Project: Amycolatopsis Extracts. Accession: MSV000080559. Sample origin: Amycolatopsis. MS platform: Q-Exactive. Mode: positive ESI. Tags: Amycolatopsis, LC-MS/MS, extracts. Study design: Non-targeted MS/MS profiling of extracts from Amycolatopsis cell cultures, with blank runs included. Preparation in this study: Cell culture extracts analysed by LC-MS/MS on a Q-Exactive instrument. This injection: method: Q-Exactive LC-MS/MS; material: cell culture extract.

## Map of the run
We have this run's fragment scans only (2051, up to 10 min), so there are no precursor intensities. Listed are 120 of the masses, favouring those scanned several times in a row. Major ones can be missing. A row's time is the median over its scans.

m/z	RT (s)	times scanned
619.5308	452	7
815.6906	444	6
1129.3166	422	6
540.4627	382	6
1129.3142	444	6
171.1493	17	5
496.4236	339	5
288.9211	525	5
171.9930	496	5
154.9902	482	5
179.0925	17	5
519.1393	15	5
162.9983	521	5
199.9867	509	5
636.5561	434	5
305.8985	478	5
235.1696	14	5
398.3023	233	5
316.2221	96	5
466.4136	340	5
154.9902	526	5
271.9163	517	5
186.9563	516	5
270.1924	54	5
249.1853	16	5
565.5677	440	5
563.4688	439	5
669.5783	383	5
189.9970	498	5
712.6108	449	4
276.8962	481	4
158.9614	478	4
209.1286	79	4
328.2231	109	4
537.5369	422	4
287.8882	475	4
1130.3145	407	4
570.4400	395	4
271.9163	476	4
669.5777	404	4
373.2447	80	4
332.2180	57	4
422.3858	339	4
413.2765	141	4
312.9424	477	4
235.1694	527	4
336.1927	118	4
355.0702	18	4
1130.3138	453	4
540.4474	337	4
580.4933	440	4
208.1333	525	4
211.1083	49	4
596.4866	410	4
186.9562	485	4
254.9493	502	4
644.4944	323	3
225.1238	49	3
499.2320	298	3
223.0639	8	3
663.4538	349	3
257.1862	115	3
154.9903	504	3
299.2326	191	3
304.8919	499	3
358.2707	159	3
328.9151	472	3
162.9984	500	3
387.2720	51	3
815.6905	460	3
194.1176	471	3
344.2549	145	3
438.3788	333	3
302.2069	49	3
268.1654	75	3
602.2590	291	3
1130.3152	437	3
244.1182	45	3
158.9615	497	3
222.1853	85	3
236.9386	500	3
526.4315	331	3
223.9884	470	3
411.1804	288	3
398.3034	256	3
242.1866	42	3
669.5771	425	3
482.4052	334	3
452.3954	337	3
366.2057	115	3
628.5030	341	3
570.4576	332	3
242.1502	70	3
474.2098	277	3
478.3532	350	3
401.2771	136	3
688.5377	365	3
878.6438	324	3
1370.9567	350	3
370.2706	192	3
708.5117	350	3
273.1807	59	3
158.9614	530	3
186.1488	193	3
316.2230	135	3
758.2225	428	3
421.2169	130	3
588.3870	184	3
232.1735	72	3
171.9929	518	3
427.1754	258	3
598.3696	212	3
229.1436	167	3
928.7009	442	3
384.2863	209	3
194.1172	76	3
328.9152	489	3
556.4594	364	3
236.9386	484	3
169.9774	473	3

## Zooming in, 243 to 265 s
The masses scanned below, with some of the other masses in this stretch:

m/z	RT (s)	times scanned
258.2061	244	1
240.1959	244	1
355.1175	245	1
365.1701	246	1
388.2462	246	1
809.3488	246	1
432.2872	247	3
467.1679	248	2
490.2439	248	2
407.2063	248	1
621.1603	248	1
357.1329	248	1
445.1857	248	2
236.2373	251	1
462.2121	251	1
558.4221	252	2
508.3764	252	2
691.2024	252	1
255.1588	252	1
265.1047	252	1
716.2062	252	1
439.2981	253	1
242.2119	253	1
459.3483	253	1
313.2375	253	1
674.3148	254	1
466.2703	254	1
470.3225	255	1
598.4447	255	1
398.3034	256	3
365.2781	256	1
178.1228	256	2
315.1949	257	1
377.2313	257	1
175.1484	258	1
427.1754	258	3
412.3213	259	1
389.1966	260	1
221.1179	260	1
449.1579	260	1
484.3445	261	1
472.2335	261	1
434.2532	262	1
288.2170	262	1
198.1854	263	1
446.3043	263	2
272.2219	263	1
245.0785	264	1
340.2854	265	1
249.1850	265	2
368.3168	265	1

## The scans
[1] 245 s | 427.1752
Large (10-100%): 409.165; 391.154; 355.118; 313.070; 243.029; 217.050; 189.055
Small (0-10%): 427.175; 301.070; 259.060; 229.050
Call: The ion is C24H27O7+.
Peak formulas, by exact mass: 189.055 C11H9O3+ | 217.050 C12H9O4+ | 229.050 C13H9O4+ | 243.029 C13H7O5+ | 259.060 C14H11O5+ | 301.070 C16H13O6+ | 313.070 C17H13O6+ | 355.118 C20H19O6+ (C4H8O lost) | 391.154 C24H23O5+ (2 H2O lost) | 409.165 C24H25O6+ (H2O lost) | 427.175 C24H27O7+ precursor

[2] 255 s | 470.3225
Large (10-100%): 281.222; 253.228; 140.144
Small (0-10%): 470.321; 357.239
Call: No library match. Candidate ion formulas, none certain: C24H44N3O6+, score 0.37. Fragments with one fitting formula: 140.144 C9H18N+.

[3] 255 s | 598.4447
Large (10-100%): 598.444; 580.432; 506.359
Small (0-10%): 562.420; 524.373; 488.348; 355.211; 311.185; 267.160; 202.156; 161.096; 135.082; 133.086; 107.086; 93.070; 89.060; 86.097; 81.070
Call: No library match. Candidate ion formulas, none certain: C32H60N3O7+, score 0.10. Precursor loses H2O to 580.432. Fragments with one fitting formula: 93.070 C7H9+, 89.060 C4H9O2+, 86.097 C5H12N+. Often a marker: 89.060 (polyethylene glycol unit); isomers are possible.

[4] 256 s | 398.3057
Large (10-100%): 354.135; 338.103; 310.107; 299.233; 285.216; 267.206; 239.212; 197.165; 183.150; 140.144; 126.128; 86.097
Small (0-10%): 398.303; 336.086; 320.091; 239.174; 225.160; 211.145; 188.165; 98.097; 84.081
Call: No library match. No formula scored well. Fragments with one fitting formula: 140.144 C9H18N+, 126.128 C8H16N+, 98.097 C6H12N+, 86.097 C5H12N+, 84.081 C5H10N+.

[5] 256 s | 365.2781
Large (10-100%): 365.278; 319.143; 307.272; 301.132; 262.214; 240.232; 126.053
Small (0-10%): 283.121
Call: Lauramidopropyl betaine, CCCCCCCCCCCC(=O)NCCC[N+](C)(C)CC(=O)[O-] or a close isomer (C19H38N2O3, [M+Na]+).
Peak formulas, by exact mass: 126.053 C4H9NNaO2+ | 240.232 C15H30NO+ | 262.214 C15H29NNaO+ | 307.272 C17H36N2NaO+ (C2H2O2 lost) | 365.278 C19H38N2NaO3+ precursor

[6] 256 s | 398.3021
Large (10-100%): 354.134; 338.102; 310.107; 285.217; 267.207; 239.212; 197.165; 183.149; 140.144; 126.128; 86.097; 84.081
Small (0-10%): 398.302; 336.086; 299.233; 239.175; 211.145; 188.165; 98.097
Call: Best ion formula, uncertain: C21H40N3O4+.
Peak formulas, by exact mass: 84.081 C5H10N+ | 86.097 C5H12N+ | 98.097 C6H12N+ | 126.128 C8H16N+ | 140.144 C9H18N+ | 183.149 C10H19N2O+ | 188.165 C10H22NO2+ | 197.165 C11H21N2O+ | 211.145 C11H19N2O2+ | 239.175 C13H23N2O2+ | 239.212 C14H27N2O+ | 267.207 C15H27N2O2+ | 285.217 C15H29N2O3+ | 299.233 C16H31N2O3+ (C5H9NO lost) | 398.302 C21H40N3O4+ precursor

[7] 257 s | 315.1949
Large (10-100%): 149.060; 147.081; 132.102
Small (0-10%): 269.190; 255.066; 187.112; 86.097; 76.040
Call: C20H27O3+; most likely C20H26O3 as [M+H]+. No structure assigned.
Peak formulas, by exact mass: 147.081 C10H11O+ | 149.060 C9H9O2+ | 187.112 C13H15O+ | 269.190 C19H25O+ (CH2O2 lost)
Chance of each structure for C20H26O3 [M+H]+: CC(C)c1ccc2c(c1)C(=O)CC1C(C)(C(=O)O)CCCC21C, p=29% | C=C(C)c1ccc2c(c1)CCC1C(C)(CCCC1(C)C(=O)O)O2, p=4% | 12-Oxograndiflorenic acid, C=C1CC23CCC4C(C)(C(=O)O)CCCC4(C)C2=CC(=O)C1C3, p=3% | something else, p=64%

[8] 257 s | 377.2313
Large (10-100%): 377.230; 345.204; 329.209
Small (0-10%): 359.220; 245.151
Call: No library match. No formula scored well. Precursor loses CH4O to 345.204.

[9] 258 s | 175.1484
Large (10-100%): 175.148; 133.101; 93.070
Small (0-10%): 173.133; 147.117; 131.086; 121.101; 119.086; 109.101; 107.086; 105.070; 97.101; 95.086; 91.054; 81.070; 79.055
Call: The ion is C13H19+.
Peak formulas, by exact mass: 79.055 C6H7+ (C7H12 lost) | 81.070 C6H9+ (C7H10 lost) | 91.054 C7H7+ (C6H12 lost) | 93.070 C7H9+ (C6H10 lost) | 95.086 C7H11+ (C6H8 lost) | 97.101 C7H13+ (C6H6 lost) | 105.070 C8H9+ (C5H10 lost) | 107.086 C8H11+ (C5H8 lost) | 109.101 C8H13+ (C5H6 lost) | 119.086 C9H11+ (C4H8 lost) | 121.101 C9H13+ (C4H6 lost) | 131.086 C10H11+ (C3H8 lost) | 133.101 C10H13+ (C3H6 lost) | 147.117 C11H15+ (C2H4 lost) | 175.148 C13H19+ precursor

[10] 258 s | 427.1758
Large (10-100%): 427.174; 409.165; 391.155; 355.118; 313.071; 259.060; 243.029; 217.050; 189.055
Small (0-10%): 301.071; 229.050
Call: The ion is C24H27O7+.
Peak formulas, by exact mass: 189.055 C11H9O3+ | 217.050 C12H9O4+ | 229.050 C13H9O4+ | 243.029 C13H7O5+ | 259.060 C14H11O5+ | 301.071 C16H13O6+ | 313.071 C17H13O6+ | 355.118 C20H19O6+ (C4H8O lost) | 391.155 C24H23O5+ (2 H2O lost) | 409.165 C24H25O6+ (H2O lost) | 427.174 C24H27O7+ precursor

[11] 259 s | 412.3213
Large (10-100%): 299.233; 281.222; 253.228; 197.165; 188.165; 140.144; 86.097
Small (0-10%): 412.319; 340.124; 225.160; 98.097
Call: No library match. No formula scored well. Fragments with one fitting formula: 140.144 C9H18N+, 86.097 C5H12N+. Often a marker: 86.097 (leucine or isoleucine immonium); isomers are possible.

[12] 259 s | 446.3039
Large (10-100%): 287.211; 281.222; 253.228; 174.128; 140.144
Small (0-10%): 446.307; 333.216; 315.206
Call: The ion is C25H40N3O4+.
Peak formulas, by exact mass: 140.144 C9H18N+ | 174.128 C12H16N+ | 253.228 C15H29N2O+ | 281.222 C16H29N2O2+ | 287.211 C18H27N2O+ | 315.206 C19H27N2O2+ | 333.216 C19H29N2O3+

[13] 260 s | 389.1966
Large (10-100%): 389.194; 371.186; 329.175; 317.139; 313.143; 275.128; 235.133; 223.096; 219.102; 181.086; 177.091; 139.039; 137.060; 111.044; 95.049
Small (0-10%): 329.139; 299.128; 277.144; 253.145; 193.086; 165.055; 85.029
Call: The ion is C22H29O6+.
Peak formulas, by exact mass: 85.029 C4H5O2+ | 95.049 C6H7O+ | 111.044 C6H7O2+ | 137.060 C8H9O2+ | 139.039 C7H7O3+ | 165.055 C9H9O3+ | 177.091 C11H13O2+ | 181.086 C10H13O3+ | 193.086 C11H13O3+ | 219.102 C13H15O3+ | 223.096 C12H15O4+ | 235.133 C14H19O3+ | 253.145 C14H21O4+ | 275.128 C16H19O4+ | 277.144 C16H21O4+ | 299.128 C18H19O4+ (C4H10O2 lost) | 313.143 C19H21O4+ (C3H8O2 lost) | 317.139 C18H21O5+ (C4H8O lost) | 329.139 C19H21O5+ (C3H8O lost) | 329.175 C20H25O4+ (C2H4O2 lost) | 371.186 C22H27O5+ (H2O lost) | 389.194 C22H29O6+ precursor

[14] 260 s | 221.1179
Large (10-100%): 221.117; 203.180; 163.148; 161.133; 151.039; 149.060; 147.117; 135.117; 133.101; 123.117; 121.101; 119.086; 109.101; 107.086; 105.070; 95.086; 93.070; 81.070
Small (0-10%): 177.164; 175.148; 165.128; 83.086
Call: The ion is C13H17O3+.
Peak formulas, by exact mass: 81.070 C6H9+ | 83.086 C6H11+ | 93.070 C7H9+ | 95.086 C7H11+ | 105.070 C8H9+ | 107.086 C8H11+ | 109.101 C8H13+ | 119.086 C9H11+ | 121.101 C9H13+ | 123.117 C9H15+ (C4H2O3 lost) | 133.101 C10H13+ (C3H4O3 lost) | 135.117 C10H15+ (C3H2O3 lost) | 147.117 C11H15+ (C2H2O3 lost) | 149.060 C9H9O2+ (C4H8O lost) | 151.039 C8H7O3+ (C5H10 lost) | 165.128 C11H17O+ (C2O2 lost) | 221.117 C13H17O3+ precursor

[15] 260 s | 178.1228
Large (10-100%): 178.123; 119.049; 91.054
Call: The ion is C11H16NO+.
Peak formulas, by exact mass: 91.054 C7H7+ (C4H9NO lost) | 119.049 C8H7O+ (C3H9N lost) | 178.123 C11H16NO+ precursor

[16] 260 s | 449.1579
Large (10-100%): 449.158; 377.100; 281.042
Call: Best ion formula, uncertain: C24H26NaO7+.
Peak formulas, by exact mass: 281.042 C14H10NaO5+ | 377.100 C20H18NaO6+ (C4H8O lost) | 449.158 C24H26NaO7+ precursor

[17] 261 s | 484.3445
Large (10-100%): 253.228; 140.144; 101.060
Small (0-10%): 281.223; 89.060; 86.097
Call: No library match. No formula scored well. Fragments with one fitting formula: 140.144 C9H18N+, 101.060 C5H9O2+, 86.097 C5H12N+.

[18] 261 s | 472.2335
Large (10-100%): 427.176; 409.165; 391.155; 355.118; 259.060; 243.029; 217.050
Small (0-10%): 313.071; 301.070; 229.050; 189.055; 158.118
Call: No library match. Candidate ion formulas, none certain: C26H34NO7+, score 0.74. Under C26H34NO7+: assigned ions: 427.176 C24H27O7+, 409.165 C24H25O6+, 391.155 C24H23O5+, 355.118 C20H19O6+, 313.071 C17H13O6+, 301.070 C16H13O6+, 259.060 C14H11O5+, 243.029 C13H7O5+, 229.050 C13H9O4+, 217.050 C12H9O4+, 189.055 C11H9O3+, 158.118 C8H16NO2+. Precursor loses C2H7N to 427.176.

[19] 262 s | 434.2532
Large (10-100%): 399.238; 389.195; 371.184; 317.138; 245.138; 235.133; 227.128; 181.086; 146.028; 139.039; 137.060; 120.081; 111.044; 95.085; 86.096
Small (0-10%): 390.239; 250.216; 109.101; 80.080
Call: Best ion formula, uncertain: C24H36NO6+.
Peak formulas, by exact mass: 86.096 C5H12N+ | 95.085 C7H11+ | 109.101 C8H13+ | 111.044 C6H7O2+ | 120.081 C8H10N+ | 137.060 C8H9O2+ | 139.039 C7H7O3+ | 181.086 C10H13O3+ | 227.128 C12H19O4+ | 235.133 C14H19O3+ | 245.138 C12H21O5+ | 250.216 C16H28NO+ | 317.138 C18H21O5+ | 371.184 C22H27O5+ | 389.195 C22H29O6+ (C2H7N lost)

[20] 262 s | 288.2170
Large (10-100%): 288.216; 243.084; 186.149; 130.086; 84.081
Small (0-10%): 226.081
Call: The ion is C15H30NO4+.
Peak formulas, by exact mass: 84.081 C5H10N+ | 130.086 C6H12NO2+ | 186.149 C10H20NO2+ | 288.216 C15H30NO4+ precursor

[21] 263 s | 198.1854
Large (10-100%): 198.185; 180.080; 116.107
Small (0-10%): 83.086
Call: C12H24NO+; most likely C12H23NO as [M+H]+. No structure assigned.
Peak formulas, by exact mass: 83.086 C6H11+ | 116.107 C6H14NO+ (C6H10 lost) | 198.185 C12H24NO+ precursor
Chance of each structure for C12H23NO [M+H]+: N-cyclohexylhexanamide, CCCCCC(=O)NC1CCCCC1, p=25% | something else, p=75%

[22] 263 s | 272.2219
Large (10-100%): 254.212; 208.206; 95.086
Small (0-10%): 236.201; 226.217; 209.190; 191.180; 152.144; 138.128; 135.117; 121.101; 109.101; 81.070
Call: C15H30NO3+; most likely C15H29NO3 as [M+H]+. No structure assigned.
Peak formulas, by exact mass: 81.070 C6H9+ | 95.086 C7H11+ | 109.101 C8H13+ | 121.101 C9H13+ | 135.117 C10H15+ | 138.128 C9H16N+ | 152.144 C10H18N+ | 191.180 C14H23+ | 208.206 C14H26N+ (CH2O2 + H2O lost) | 209.190 C14H25O+ (CH5NO2 lost) | 226.217 C14H28NO+ (CH2O2 lost) | 236.201 C15H26NO+ (2 H2O lost) | 254.212 C15H28NO2+ (H2O lost)
Chance of each structure for C15H29NO3 [M+H]+: 15-amino-15-oxopentadecanoic acid, NC(=O)CCCCCCCCCCCCCC(=O)O (in silico), p=16% | something else, p=84%

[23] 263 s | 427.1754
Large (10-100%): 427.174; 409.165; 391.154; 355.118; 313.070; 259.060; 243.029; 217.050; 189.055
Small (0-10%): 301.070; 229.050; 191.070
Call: The ion is C24H27O7+.
Peak formulas, by exact mass: 189.055 C11H9O3+ | 191.070 C11H11O3+ | 217.050 C12H9O4+ | 229.050 C13H9O4+ | 243.029 C13H7O5+ | 259.060 C14H11O5+ | 301.070 C16H13O6+ | 313.070 C17H13O6+ | 355.118 C20H19O6+ (C4H8O lost) | 391.154 C24H23O5+ (2 H2O lost) | 409.165 C24H25O6+ (H2O lost) | 427.174 C24H27O7+ precursor

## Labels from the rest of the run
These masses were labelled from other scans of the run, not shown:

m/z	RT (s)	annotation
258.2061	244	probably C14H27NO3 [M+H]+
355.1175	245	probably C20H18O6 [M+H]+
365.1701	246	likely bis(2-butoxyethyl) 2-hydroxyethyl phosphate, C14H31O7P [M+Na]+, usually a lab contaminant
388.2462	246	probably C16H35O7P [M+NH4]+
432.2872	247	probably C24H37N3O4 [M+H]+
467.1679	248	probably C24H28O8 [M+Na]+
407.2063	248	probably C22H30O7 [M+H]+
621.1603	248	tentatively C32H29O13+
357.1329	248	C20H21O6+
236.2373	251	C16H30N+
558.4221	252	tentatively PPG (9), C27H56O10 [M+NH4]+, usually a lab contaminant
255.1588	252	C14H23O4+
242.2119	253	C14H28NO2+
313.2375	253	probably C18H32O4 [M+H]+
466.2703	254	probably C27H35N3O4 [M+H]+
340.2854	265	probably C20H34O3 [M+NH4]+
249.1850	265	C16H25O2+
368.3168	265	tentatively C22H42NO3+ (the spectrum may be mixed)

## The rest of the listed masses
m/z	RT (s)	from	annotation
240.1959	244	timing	probably [M+H-H2O]+ of the molecule that gives 258.2061 (C14H27NO3)
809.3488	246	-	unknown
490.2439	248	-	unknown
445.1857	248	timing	probably [M+H]+ of the molecule that gives 467.1679 (C24H28O8)
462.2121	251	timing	probably [M+NH4]+ of the molecule that gives 467.1679 (C24H28O8)
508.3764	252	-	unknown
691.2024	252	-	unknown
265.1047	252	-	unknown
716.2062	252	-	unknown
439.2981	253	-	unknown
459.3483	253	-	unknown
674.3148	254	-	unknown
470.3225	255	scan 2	unknown
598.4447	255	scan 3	unknown
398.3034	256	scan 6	tentatively C21H40N3O4+
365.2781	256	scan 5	Lauramidopropyl betaine or an isomer, C19H38N2O3 [M+Na]+, usually a lab contaminant
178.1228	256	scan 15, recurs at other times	C11H16NO+ (perhaps background, or a peak's tail)
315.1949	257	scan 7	probably C20H26O3 [M+H]+
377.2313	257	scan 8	unknown
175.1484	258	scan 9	C13H19+
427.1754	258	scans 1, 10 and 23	C24H27O7+
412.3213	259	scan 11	unknown
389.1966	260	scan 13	C22H29O6+
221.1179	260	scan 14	C13H17O3+
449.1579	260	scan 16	tentatively C24H26NaO7+
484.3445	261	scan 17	unknown
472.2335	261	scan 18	unknown
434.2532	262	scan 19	tentatively C24H36NO6+
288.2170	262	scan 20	C15H30NO4+
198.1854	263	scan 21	probably C12H23NO [M+H]+
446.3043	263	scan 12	C25H40N3O4+
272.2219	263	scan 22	probably C15H29NO3 [M+H]+
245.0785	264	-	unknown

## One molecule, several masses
- At 244 s, 2 masses probably come from one molecule, C14H27NO3: 258.2061 [M+H]+ and 240.1959 [M+H-H2O]+.
- At 248 s, 3 masses probably come from one molecule, C24H28O8: 467.1679 [M+Na]+, 445.1857 [M+H]+ and 462.2121 [M+NH4]+.